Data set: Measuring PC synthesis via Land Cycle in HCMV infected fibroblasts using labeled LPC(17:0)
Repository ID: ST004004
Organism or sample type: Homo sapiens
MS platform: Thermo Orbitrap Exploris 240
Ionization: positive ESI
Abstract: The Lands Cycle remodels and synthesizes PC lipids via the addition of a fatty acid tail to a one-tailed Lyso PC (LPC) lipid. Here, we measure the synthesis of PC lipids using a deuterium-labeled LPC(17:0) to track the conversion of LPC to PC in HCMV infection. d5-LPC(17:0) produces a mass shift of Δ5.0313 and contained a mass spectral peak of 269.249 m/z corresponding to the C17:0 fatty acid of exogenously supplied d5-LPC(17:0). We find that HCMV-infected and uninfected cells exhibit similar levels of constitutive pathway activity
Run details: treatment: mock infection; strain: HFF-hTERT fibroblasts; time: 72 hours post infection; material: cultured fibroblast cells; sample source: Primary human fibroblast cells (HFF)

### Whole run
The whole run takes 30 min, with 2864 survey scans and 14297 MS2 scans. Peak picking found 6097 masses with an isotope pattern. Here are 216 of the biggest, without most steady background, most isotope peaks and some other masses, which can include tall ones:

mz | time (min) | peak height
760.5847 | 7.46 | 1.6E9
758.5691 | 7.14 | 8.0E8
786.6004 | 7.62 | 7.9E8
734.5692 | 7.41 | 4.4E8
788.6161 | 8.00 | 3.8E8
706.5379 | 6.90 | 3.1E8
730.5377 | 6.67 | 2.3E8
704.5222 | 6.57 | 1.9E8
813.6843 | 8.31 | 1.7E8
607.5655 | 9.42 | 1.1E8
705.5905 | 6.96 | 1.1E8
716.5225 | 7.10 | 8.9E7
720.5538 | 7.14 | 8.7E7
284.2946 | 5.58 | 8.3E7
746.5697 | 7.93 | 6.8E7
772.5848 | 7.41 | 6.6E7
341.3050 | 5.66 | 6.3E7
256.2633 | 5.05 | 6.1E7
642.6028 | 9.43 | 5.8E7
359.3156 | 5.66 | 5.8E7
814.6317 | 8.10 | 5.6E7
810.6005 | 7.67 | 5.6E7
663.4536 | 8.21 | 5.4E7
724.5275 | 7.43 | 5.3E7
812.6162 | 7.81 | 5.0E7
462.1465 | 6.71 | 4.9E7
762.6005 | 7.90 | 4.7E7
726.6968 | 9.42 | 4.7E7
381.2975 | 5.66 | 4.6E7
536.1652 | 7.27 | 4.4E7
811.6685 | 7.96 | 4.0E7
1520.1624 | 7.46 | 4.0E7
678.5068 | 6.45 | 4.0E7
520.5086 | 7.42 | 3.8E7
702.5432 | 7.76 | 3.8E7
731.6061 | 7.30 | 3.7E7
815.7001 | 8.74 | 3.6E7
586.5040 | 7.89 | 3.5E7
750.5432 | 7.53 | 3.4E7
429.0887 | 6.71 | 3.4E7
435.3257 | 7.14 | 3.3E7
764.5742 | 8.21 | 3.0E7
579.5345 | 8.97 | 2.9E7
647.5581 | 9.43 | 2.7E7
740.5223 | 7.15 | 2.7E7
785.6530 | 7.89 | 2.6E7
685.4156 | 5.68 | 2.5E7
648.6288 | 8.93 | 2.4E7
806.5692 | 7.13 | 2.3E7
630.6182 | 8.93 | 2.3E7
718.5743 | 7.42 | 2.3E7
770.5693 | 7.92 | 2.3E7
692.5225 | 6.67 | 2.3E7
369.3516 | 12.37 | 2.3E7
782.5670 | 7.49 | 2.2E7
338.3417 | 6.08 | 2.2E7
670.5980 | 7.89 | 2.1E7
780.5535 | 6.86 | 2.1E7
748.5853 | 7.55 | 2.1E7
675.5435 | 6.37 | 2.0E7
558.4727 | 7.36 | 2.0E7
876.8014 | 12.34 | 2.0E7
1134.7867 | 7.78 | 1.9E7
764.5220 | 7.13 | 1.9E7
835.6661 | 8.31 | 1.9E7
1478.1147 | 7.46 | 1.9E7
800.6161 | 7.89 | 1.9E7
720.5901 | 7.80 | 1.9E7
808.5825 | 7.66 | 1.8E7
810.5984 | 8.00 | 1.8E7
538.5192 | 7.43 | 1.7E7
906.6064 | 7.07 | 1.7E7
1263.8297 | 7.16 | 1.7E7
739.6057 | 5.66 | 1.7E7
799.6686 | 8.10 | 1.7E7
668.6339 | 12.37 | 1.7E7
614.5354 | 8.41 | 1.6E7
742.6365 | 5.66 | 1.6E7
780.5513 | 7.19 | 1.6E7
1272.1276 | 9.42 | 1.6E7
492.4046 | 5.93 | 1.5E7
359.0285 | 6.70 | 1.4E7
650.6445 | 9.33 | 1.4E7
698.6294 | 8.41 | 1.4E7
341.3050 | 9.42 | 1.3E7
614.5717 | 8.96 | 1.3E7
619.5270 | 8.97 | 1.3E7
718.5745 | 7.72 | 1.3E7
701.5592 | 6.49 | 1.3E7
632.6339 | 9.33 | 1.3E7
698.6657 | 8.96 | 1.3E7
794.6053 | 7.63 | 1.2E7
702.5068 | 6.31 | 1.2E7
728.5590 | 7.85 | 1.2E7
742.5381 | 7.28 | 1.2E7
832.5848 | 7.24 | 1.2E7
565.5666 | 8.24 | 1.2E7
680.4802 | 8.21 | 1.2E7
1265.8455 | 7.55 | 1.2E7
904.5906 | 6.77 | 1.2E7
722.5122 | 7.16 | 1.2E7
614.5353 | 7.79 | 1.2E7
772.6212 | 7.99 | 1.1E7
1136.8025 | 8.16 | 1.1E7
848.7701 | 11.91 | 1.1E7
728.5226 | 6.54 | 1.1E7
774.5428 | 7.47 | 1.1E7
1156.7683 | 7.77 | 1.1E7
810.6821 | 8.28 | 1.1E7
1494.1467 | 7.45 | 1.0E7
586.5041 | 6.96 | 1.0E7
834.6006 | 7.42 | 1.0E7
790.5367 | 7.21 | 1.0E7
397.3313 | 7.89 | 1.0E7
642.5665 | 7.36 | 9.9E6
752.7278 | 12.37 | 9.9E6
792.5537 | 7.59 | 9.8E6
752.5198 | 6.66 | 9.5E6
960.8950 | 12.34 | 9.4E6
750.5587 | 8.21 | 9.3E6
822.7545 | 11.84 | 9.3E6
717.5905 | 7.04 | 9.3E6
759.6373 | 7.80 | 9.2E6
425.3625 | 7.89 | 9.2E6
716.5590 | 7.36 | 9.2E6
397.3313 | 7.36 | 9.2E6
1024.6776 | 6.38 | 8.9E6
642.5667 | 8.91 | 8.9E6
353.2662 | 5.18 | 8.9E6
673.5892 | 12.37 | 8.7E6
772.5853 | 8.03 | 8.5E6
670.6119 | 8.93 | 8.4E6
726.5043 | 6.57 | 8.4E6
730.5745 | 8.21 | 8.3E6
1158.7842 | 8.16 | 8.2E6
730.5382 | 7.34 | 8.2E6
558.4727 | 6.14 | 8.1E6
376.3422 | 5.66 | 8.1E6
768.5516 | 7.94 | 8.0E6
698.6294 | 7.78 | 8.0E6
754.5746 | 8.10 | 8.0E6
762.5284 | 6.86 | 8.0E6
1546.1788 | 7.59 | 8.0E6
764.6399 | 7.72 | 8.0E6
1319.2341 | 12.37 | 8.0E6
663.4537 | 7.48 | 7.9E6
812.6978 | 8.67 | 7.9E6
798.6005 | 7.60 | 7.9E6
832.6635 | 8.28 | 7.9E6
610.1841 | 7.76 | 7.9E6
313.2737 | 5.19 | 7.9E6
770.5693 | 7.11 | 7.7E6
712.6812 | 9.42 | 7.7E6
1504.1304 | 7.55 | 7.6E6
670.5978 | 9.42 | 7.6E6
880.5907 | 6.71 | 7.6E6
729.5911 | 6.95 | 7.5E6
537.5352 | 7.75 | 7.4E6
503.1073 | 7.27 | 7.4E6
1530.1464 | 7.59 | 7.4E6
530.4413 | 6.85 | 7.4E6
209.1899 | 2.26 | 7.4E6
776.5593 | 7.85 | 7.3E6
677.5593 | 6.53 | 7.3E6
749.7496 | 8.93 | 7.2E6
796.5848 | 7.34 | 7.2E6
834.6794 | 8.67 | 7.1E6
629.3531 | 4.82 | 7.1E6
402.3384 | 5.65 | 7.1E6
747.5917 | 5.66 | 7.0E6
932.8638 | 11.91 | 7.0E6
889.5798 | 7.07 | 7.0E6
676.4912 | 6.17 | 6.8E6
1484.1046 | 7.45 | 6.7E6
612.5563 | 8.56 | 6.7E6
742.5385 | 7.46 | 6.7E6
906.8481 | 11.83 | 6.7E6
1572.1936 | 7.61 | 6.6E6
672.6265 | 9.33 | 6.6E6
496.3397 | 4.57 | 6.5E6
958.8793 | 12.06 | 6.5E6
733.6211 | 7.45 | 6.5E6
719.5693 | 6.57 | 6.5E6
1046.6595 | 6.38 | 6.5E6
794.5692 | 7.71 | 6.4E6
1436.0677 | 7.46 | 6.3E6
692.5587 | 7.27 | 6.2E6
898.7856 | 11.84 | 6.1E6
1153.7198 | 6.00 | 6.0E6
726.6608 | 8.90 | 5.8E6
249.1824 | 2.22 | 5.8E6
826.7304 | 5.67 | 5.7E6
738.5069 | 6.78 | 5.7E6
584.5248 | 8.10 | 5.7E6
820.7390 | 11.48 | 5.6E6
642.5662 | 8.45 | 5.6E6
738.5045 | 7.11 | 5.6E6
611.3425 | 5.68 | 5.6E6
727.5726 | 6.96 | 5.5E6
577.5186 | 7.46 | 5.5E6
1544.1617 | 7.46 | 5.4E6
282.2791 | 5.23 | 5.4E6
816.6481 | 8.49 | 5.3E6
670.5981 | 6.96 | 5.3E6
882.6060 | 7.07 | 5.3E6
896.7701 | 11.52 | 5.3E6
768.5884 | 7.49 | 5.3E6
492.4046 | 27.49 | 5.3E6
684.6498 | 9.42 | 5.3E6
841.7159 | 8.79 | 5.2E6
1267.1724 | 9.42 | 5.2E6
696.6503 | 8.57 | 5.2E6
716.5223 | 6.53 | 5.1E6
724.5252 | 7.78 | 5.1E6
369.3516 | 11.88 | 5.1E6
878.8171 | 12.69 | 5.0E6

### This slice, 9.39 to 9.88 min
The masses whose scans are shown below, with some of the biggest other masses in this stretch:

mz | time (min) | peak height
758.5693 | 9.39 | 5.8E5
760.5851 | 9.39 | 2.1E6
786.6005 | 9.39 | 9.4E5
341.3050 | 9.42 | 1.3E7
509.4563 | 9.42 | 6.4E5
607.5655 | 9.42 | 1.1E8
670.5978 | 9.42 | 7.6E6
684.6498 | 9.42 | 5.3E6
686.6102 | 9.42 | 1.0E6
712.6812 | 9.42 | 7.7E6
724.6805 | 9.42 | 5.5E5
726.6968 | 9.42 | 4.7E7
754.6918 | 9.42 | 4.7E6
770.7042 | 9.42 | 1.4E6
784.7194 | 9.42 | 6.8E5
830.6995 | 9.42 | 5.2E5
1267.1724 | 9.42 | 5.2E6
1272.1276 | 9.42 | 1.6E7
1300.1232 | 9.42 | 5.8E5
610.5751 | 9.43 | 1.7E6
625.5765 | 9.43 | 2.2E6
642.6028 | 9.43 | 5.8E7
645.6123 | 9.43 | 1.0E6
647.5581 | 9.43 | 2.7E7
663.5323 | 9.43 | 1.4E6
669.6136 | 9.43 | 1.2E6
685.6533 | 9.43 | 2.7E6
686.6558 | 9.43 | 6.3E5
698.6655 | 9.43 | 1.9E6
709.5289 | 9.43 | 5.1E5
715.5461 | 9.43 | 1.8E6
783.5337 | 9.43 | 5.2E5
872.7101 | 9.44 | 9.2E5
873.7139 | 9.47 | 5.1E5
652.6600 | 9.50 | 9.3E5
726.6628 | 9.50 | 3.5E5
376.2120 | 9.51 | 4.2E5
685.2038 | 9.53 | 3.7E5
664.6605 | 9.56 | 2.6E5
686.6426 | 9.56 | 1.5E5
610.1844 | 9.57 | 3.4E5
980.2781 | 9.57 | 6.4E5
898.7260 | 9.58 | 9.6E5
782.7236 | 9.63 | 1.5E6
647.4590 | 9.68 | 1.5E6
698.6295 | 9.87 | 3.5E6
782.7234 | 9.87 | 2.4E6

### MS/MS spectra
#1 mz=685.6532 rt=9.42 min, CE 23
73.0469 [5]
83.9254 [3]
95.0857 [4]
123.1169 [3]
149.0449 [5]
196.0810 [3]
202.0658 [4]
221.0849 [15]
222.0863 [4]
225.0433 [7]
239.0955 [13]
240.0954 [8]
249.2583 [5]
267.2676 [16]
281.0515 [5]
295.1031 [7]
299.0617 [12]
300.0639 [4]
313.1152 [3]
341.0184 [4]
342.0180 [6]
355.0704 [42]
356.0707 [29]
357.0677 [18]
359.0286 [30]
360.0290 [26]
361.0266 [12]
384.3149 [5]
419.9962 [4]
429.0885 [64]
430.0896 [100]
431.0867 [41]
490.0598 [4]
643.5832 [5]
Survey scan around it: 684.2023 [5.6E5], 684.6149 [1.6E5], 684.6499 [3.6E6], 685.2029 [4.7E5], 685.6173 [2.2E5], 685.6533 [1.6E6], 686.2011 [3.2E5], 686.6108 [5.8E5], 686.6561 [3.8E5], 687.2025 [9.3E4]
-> Reads as siloxane background ion. Confidence 0.95.

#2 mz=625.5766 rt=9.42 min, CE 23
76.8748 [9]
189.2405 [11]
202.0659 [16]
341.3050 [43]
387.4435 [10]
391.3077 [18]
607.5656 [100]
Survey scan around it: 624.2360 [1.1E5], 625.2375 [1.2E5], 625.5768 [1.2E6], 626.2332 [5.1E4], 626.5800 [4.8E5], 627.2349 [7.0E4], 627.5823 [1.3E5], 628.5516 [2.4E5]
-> Ion formula C39H77O5+; adduct and structure open. This scan alone may not settle the call. Confidence 0.91.
Peak formulas, by exact mass: 607.5656 = C39H75O4+; 341.3050 = C21H41O3+

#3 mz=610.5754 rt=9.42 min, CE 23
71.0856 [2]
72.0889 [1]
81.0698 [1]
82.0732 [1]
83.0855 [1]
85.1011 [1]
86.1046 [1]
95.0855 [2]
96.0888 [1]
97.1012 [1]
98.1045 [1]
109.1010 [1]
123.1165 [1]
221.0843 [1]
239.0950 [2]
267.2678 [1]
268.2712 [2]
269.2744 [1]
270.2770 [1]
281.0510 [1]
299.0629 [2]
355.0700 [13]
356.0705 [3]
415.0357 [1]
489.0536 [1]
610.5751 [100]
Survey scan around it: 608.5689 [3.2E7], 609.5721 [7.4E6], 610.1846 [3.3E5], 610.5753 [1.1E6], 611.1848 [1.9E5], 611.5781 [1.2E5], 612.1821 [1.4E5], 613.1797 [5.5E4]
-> Reads as siloxane background ion. Confidence 0.95.

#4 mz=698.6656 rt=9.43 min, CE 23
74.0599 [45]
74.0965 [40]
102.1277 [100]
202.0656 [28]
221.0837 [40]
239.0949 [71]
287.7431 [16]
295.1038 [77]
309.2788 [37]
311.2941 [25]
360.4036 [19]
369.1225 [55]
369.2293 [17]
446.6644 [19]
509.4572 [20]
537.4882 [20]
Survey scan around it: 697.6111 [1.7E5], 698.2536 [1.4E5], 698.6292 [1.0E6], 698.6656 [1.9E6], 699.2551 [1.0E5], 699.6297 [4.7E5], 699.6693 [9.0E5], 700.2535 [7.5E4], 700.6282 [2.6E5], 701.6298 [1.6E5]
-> Ion formula C43H88NO5+; adduct and structure open.

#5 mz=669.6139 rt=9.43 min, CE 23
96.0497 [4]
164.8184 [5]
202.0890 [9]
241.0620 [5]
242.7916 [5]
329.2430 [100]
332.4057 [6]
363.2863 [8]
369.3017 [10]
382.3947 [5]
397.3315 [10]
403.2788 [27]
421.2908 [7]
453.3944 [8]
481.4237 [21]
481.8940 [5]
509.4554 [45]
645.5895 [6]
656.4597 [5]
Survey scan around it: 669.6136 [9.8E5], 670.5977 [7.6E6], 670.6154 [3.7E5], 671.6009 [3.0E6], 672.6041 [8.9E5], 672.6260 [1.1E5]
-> Candidate ion formulas, none certain: C40H81N2O5+, score 0.72. Assuming C40H81N2O5+: fragments: 509.4554 C32H61O4+, 481.4237 C30H57O4+, 453.3944 C28H53O4+, 397.3315 C24H45O4+, 329.2430 C17H33N2O4+. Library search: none.

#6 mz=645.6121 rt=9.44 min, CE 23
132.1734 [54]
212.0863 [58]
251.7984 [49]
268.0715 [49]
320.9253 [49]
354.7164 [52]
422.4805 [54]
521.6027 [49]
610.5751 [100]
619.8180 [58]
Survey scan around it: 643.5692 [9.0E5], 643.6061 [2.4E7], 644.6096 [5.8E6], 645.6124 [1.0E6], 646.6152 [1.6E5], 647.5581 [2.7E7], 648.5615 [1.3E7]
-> Reads as inorganic or metal-containing ion. Confidence 0.65.

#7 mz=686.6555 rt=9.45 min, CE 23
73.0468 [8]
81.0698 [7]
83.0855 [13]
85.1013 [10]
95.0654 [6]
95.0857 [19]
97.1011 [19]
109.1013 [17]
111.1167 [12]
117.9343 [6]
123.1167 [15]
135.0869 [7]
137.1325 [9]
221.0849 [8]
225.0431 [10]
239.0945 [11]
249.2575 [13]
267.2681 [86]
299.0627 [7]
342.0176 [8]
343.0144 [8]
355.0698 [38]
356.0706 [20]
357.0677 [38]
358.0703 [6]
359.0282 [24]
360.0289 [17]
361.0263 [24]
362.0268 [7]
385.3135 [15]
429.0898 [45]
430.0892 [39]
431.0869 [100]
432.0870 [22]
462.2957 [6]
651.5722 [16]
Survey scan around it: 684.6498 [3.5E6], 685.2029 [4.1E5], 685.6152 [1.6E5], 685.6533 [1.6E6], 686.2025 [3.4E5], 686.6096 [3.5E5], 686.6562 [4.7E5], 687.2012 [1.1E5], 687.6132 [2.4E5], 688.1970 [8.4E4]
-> No confident formula. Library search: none. The spectrum may be mixed.

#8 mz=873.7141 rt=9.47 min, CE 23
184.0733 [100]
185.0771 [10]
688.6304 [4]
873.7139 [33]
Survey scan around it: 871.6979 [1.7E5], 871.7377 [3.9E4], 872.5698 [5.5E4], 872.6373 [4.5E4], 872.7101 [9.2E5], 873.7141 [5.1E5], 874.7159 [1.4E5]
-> Lipid PC 42:1 (C50H98NO8P, [M+H]+); chains and positions are not fixed. What was isolated is the M+1 isotope of that ion. Confidence 0.93.

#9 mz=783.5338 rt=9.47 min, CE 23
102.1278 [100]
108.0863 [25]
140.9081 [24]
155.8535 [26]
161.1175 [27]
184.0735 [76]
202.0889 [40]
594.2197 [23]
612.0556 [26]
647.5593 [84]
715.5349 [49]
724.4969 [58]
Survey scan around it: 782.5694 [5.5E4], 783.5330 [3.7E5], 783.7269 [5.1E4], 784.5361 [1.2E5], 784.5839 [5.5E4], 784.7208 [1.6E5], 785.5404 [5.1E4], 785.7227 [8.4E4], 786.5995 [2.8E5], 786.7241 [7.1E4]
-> No confident formula. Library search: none.

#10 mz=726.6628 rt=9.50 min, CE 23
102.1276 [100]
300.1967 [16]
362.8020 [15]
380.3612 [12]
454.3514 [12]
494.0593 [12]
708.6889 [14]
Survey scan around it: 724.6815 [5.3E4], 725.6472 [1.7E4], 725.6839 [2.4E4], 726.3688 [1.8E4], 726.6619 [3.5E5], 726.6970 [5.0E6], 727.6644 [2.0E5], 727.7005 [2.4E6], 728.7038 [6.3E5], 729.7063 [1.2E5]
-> Best ion formula, uncertain: C44H88NO6+. This scan alone may not settle the call. Confidence 0.80. The spectrum may be mixed.

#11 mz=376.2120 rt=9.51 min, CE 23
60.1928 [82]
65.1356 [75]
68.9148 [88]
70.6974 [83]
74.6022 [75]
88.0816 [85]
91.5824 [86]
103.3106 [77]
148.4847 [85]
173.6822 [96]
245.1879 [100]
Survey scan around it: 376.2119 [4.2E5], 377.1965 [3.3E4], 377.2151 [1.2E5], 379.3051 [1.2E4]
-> Best ion formula, uncertain: C21H30NO5+. This scan alone may not settle the call. Much of the strong signal is not assigned to this ion.

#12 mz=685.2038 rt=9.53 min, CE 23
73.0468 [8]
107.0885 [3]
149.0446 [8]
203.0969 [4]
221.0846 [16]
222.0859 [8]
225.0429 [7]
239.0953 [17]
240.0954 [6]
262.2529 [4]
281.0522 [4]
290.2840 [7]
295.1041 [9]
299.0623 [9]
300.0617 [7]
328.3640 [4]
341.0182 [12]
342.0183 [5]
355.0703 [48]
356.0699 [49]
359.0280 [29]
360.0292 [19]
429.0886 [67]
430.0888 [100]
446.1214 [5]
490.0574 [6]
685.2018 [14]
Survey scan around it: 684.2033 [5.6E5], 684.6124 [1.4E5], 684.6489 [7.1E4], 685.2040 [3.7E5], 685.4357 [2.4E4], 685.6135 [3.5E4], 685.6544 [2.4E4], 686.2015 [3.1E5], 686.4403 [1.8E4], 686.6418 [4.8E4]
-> Reads as siloxane background ion. Confidence 0.95.

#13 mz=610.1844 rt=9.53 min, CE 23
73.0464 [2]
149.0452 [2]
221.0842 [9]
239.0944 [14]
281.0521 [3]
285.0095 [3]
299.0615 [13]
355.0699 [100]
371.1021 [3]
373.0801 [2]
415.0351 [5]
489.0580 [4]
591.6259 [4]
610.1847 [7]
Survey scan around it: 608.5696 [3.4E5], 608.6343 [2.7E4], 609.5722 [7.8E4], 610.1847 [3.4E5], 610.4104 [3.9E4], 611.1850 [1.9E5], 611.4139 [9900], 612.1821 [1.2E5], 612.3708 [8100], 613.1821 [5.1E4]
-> Reads as siloxane background ion. Confidence 0.95.

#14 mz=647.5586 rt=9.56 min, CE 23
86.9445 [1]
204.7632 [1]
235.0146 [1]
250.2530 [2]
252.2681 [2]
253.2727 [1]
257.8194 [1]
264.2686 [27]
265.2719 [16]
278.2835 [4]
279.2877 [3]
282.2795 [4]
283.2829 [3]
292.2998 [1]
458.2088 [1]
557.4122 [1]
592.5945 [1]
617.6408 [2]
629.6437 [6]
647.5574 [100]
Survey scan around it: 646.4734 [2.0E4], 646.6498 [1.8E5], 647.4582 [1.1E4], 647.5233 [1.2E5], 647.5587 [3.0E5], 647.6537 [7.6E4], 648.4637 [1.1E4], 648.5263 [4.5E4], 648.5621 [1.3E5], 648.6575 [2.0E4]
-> Comes out with scan 2, and the two masses fit one molecule, C39H76O5, as [M+H]+ there and [M+Na]+ here. The ion is then C39H76NaO5+.

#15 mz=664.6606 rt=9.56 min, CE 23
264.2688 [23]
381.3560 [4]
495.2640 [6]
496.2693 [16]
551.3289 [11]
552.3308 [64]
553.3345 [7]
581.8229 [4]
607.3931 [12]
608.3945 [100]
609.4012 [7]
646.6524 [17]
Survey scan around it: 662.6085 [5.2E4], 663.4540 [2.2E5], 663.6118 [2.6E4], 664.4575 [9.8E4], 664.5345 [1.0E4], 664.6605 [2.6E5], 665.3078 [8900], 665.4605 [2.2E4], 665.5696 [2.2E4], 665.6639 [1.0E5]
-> Ion formula C43H86NO3+; adduct and structure open. Much of the strong signal is not assigned to this ion.

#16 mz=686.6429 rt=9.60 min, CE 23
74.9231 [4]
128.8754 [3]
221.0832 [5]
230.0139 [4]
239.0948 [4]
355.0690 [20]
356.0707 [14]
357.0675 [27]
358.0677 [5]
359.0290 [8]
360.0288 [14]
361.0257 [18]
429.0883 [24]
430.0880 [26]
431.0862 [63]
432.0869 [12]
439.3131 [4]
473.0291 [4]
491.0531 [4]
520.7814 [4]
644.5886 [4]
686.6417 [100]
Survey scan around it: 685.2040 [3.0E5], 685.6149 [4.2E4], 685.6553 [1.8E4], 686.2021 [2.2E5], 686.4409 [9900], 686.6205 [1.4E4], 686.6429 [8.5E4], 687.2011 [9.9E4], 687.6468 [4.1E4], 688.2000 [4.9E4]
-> Best ion formula, uncertain: C43H85NNaO3+. This ion alone may not settle the call. The spectrum may be mixed.

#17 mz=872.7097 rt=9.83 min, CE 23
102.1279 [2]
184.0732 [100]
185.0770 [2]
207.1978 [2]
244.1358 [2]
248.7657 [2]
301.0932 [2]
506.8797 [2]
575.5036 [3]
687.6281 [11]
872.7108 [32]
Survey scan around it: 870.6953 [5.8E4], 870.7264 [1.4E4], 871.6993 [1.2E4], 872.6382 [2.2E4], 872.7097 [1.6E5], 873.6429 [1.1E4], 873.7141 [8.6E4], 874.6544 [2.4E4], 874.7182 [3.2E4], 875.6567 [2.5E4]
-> phosphatidylcholine; PC 42:1; C50H98NO8P; [M+H]+.
Peak formulas, by exact mass: 872.7108 = C50H99NO8P+ (precursor); 687.6281 = C45H83O4+; 184.0732 = C5H15NO4P+

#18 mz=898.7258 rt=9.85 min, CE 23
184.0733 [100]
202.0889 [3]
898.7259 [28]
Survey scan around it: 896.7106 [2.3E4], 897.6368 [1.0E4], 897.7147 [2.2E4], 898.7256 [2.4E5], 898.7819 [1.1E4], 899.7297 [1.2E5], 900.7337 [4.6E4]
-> Lipid: PC 44:2 (C52H100NO8P, [M+H]+). Only the total of carbons and double bonds is known.
Peak formulas, by exact mass: 898.7259 = C52H101NO8P+ (precursor); 184.0733 = C5H15NO4P+

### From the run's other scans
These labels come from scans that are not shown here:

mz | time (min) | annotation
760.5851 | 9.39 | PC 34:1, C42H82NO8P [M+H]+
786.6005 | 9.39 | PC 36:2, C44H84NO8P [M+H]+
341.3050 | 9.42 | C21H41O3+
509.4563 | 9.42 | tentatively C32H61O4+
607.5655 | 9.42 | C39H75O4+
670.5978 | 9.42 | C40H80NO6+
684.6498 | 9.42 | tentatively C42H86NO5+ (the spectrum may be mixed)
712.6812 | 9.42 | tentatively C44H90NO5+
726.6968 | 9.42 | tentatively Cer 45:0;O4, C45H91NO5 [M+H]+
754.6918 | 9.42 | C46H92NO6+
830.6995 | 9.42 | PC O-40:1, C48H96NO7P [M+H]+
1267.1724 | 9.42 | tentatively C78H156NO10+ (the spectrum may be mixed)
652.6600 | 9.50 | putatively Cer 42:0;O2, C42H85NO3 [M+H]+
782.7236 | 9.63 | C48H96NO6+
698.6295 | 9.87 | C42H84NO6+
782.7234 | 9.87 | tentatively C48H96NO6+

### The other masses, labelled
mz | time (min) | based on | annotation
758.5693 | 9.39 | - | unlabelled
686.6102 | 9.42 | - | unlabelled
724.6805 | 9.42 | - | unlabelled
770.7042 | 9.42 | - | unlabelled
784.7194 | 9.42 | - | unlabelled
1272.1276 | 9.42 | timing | probably [2M+Na]+ of the molecule that gives 647.5581 (tentatively C39H76O5)
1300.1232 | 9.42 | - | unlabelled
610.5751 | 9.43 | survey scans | probably an isotope peak of 607.5655
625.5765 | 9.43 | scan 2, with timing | probably [M+H]+ of the molecule that gives 647.5581 (tentatively C39H76O5)
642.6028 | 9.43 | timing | probably [M+NH4]+ of the molecule that gives 647.5581 (tentatively C39H76O5)
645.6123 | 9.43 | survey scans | probably an isotope peak of 642.6028
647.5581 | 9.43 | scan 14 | tentatively C39H76NaO5+, which with 625.5765, 642.6028, 663.5323 and 1272.1276 fits [M+Na]+ of C39H76O5
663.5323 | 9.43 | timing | probably [M+K]+ of the molecule that gives 647.5581 (tentatively C39H76O5)
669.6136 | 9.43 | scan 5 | unlabelled
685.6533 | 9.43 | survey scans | probably an isotope peak of 684.6498
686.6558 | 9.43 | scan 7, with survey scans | probably an isotope peak of 684.6498
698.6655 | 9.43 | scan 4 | probably C43H88NO5+
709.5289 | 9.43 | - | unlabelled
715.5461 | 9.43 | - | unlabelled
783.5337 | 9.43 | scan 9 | unlabelled
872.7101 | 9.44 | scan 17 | PC 42:1, C50H98NO8P [M+H]+
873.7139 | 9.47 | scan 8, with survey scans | probably an isotope peak of 872.7101
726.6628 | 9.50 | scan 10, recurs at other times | tentatively C44H88NO6+ (the spectrum may be mixed) (perhaps background, or a peak's tail)
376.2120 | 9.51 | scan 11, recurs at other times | tentatively C21H30NO5+ (the spectrum may be mixed) (perhaps background, or a peak's tail)
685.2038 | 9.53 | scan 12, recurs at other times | probably a siloxane background ion (perhaps background, or a peak's tail)
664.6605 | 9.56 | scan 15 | probably C43H86NO3+ (the spectrum may be mixed)
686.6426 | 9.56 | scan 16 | tentatively C43H85NNaO3+ (the spectrum may be mixed)
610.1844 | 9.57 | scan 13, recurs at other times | probably a siloxane background ion (perhaps background, or a peak's tail)
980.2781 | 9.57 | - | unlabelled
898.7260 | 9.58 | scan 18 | PC 44:2, C52H100NO8P [M+H]+
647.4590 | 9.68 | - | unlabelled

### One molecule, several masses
- At 9.43 min, 5 masses probably come from one molecule, C39H76O5: 647.5581 [M+Na]+, 625.5765 [M+H]+, 642.6028 [M+NH4]+, 663.5323 [M+K]+ and 1272.1276 [2M+Na]+.